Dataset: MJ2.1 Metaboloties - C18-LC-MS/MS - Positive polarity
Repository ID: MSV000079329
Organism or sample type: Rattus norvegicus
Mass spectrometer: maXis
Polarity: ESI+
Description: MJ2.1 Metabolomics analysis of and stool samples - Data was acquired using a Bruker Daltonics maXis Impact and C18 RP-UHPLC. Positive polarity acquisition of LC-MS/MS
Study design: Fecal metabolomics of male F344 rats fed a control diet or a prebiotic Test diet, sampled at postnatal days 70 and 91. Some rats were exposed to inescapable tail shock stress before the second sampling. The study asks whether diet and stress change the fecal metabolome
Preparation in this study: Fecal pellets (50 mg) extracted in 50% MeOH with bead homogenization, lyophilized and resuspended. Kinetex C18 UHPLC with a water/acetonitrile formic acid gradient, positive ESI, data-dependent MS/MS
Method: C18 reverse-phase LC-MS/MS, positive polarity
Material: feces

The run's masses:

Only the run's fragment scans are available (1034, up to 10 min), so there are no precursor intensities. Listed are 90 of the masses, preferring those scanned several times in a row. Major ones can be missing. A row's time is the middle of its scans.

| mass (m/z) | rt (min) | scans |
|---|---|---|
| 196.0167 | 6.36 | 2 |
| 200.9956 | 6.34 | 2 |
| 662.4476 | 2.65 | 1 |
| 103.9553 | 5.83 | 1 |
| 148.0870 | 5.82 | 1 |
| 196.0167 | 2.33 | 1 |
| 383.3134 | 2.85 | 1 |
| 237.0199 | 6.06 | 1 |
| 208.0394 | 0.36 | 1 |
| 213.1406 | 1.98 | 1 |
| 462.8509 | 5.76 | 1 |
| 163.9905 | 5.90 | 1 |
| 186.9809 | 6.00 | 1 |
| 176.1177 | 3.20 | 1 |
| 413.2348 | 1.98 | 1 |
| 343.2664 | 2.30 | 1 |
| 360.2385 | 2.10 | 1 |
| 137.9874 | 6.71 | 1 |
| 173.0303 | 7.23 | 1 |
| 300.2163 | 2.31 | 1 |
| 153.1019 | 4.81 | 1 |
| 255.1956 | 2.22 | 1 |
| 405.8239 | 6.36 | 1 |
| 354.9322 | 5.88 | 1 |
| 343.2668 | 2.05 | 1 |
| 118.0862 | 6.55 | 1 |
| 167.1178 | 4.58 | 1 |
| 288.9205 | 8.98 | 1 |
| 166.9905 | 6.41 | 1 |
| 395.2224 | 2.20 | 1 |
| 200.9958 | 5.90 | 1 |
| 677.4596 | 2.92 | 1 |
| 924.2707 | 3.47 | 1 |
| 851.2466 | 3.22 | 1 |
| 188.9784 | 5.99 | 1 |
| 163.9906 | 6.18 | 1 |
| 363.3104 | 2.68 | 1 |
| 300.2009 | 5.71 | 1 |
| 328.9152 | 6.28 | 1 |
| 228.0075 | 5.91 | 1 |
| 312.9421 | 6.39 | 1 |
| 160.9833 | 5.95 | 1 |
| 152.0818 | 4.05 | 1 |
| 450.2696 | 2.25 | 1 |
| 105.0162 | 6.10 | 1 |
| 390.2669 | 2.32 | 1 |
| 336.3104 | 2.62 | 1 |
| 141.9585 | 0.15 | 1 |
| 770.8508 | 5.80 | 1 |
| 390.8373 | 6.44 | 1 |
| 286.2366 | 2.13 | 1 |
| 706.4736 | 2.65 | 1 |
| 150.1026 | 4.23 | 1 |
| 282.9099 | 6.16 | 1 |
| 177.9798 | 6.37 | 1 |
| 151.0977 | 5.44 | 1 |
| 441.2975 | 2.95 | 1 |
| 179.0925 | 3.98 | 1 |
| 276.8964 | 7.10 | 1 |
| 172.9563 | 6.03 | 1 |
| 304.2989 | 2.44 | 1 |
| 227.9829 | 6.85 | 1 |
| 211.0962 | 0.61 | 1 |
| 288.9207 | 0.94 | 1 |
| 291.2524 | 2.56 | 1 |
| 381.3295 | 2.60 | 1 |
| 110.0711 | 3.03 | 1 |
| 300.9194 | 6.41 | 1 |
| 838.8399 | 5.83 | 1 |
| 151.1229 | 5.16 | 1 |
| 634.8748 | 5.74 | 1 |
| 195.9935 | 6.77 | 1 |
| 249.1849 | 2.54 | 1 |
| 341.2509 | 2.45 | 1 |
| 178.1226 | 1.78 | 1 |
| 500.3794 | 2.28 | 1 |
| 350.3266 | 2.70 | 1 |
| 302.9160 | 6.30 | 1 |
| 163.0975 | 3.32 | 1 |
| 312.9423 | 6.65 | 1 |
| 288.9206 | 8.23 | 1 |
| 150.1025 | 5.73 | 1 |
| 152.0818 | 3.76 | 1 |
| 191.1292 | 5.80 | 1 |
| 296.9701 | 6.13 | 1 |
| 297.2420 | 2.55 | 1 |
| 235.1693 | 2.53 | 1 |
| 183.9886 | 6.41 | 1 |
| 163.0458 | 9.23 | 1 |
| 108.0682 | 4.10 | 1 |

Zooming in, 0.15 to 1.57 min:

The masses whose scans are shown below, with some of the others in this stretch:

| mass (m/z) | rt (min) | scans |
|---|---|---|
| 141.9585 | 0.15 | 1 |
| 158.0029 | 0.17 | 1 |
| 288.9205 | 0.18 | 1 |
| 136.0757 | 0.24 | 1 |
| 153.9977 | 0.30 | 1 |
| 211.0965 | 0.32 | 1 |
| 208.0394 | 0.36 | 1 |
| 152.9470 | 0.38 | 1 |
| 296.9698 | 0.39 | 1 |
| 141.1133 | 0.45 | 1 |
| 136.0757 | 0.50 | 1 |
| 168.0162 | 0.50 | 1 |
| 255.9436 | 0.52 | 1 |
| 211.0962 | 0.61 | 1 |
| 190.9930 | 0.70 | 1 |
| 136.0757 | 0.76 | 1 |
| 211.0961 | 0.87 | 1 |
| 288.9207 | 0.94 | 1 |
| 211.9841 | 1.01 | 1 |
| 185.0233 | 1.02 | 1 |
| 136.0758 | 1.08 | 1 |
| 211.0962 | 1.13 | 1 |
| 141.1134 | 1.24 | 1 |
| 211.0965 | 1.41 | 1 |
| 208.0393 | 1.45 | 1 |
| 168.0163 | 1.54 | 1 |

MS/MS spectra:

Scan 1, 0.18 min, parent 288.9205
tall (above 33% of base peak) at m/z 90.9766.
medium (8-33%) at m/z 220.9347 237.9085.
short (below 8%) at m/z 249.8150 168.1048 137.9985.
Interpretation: Likely inorganic or metal-containing ion.

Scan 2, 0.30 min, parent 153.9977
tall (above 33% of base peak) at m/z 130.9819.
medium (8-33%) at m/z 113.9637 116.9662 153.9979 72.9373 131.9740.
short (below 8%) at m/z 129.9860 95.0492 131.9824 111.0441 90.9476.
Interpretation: Likely inorganic or metal-containing ion.

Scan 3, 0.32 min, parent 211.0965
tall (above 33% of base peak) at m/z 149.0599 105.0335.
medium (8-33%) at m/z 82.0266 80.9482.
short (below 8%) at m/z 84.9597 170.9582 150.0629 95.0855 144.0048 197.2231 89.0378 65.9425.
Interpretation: Best ion formula, uncertain: C11H15O4+. This spectrum alone may not be enough to confirm it.
Chance of each structure for C11H14O4 [M+H]+:
- 2-(2-Hydroxyethoxy)ethyl benzoate, O=C(OCCOCCO)c1ccccc1, p=0.58
- other, p=0.42

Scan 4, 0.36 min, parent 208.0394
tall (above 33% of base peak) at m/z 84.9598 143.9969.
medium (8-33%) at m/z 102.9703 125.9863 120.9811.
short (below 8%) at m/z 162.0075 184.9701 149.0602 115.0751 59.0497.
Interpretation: Likely calcium adduct ion: CaC7H10N3O2+.

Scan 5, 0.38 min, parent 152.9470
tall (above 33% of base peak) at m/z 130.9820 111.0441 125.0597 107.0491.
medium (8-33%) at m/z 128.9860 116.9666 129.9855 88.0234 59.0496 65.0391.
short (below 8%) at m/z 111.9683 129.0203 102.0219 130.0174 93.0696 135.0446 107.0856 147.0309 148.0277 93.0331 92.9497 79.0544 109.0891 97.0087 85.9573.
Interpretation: Unknown.

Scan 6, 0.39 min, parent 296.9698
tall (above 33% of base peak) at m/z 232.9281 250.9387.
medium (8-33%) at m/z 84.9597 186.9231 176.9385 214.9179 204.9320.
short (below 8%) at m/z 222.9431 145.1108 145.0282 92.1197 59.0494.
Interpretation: Likely inorganic or metal-containing ion.

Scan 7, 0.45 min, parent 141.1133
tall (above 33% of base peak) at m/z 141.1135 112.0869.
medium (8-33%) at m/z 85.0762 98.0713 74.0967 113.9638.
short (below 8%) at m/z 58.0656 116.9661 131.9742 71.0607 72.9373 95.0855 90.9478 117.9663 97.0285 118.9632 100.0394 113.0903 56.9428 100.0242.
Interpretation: [M+H]+ of C6H12N4; probably Methenamine, C1N2CN3CN1CN(C2)C3 or a near isomer.
Chance of each structure for C6H12N4 [M+H]+:
- Methenamine, C1N2CN3CN1CN(C2)C3, p=0.43
- other, p=0.57

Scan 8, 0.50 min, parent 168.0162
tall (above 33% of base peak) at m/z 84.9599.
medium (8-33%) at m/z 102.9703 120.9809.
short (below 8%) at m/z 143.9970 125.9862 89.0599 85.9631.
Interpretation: Likely inorganic or metal-containing ion.

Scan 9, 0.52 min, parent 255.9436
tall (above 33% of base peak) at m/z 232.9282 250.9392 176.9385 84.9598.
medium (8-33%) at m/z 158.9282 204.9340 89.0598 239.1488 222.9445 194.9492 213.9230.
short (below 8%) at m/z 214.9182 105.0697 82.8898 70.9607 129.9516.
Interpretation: Likely inorganic or metal-containing ion.

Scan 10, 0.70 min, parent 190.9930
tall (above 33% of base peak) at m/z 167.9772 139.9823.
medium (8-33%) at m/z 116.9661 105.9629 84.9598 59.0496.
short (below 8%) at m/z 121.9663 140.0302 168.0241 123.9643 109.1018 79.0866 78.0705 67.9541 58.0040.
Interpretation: Likely inorganic or metal-containing ion.

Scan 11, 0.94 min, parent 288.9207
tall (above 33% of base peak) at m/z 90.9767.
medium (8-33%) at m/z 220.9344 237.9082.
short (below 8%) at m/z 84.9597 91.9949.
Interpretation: Likely inorganic or metal-containing ion.

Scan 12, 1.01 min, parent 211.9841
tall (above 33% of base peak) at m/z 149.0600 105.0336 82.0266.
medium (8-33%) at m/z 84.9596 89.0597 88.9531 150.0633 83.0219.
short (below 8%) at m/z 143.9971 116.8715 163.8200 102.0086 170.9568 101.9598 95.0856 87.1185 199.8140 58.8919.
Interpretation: Unassigned.

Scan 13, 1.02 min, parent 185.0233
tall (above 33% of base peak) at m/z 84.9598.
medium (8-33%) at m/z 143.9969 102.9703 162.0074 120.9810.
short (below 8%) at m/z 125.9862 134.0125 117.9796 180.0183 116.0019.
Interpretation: Likely calcium adduct ion: CaC5H9N2O3+.

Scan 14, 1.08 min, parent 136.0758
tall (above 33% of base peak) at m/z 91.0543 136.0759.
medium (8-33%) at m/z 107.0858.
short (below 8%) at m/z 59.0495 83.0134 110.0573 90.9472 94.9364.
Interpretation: Ion formula C8H10NO+; adduct and structure open.

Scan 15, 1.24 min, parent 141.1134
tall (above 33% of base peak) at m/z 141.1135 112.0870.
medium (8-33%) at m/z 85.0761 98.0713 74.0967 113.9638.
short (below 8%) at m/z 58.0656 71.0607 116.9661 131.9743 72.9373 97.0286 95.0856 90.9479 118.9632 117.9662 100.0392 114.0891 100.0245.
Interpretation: Tentatively 1,3,5,7-tetrazatricyclo[5.1.1.13,5]decane, C1N2CN1CN1CN(C1)C2 or a related isomer (C6H12N4, [M+H]+).

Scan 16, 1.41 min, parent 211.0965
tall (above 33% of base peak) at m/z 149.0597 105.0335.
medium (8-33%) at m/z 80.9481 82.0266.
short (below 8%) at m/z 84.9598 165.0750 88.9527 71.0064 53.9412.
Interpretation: Best ion formula, uncertain: C11H15O4+. This spectrum alone may not be enough to confirm it.
Chance of each structure for C11H14O4 [M+H]+:
- 2-(2-Hydroxyethoxy)ethyl benzoate, O=C(OCCOCCO)c1ccccc1, p=0.51
- other, p=0.49

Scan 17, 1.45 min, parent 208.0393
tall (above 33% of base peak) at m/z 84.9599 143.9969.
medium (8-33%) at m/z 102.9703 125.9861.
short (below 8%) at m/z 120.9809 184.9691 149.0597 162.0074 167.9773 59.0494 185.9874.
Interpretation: Likely calcium adduct ion: CaC7H10N3O2+.

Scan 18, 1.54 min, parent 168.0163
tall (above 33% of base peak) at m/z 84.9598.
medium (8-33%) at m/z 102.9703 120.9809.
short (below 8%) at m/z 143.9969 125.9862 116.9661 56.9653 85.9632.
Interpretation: Likely inorganic or metal-containing ion.

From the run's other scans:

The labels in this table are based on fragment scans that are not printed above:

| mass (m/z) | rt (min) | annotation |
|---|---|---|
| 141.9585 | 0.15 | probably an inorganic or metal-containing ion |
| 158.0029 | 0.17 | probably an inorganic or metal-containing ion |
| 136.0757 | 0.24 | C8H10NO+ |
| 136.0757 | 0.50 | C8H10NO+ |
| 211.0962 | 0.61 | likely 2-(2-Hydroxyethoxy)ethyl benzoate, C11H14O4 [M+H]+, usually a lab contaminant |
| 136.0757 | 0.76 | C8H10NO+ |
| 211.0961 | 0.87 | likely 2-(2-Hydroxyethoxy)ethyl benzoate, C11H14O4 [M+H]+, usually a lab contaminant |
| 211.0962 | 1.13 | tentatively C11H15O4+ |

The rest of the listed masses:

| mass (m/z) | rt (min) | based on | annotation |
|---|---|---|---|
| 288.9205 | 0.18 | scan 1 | probably an inorganic or metal-containing ion |
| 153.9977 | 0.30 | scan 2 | probably an inorganic or metal-containing ion |
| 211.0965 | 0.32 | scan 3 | tentatively C11H15O4+ |
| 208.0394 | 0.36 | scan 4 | probably a calcium adduct ion |
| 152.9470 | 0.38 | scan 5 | not assigned |
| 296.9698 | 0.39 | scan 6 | probably an inorganic or metal-containing ion |
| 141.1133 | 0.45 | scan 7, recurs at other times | likely Methenamine or an isomer, C6H12N4 [M+H]+, usually a lab contaminant (perhaps background, or a peak's tail) |
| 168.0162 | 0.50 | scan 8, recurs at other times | probably an inorganic or metal-containing ion (perhaps background, or a peak's tail) |
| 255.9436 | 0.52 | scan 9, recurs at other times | probably an inorganic or metal-containing ion (perhaps background, or a peak's tail) |
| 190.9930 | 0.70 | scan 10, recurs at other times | probably an inorganic or metal-containing ion (perhaps background, or a peak's tail) |
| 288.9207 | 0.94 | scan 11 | probably an inorganic or metal-containing ion |
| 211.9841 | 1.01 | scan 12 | not assigned |
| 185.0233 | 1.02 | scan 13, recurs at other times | probably a calcium adduct ion (perhaps background, or a peak's tail) |
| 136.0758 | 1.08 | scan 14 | C8H10NO+ |
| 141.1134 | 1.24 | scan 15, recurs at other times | tentatively 1,3,5,7-tetrazatricyclo[5.1.1.13,5]decane or an isomer, C6H12N4 [M+H]+, usually a lab contaminant (perhaps background, or a peak's tail) |
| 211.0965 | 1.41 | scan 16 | tentatively C11H15O4+ |
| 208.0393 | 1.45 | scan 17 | probably a calcium adduct ion |
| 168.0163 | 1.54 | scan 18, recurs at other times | probably an inorganic or metal-containing ion (perhaps background, or a peak's tail) |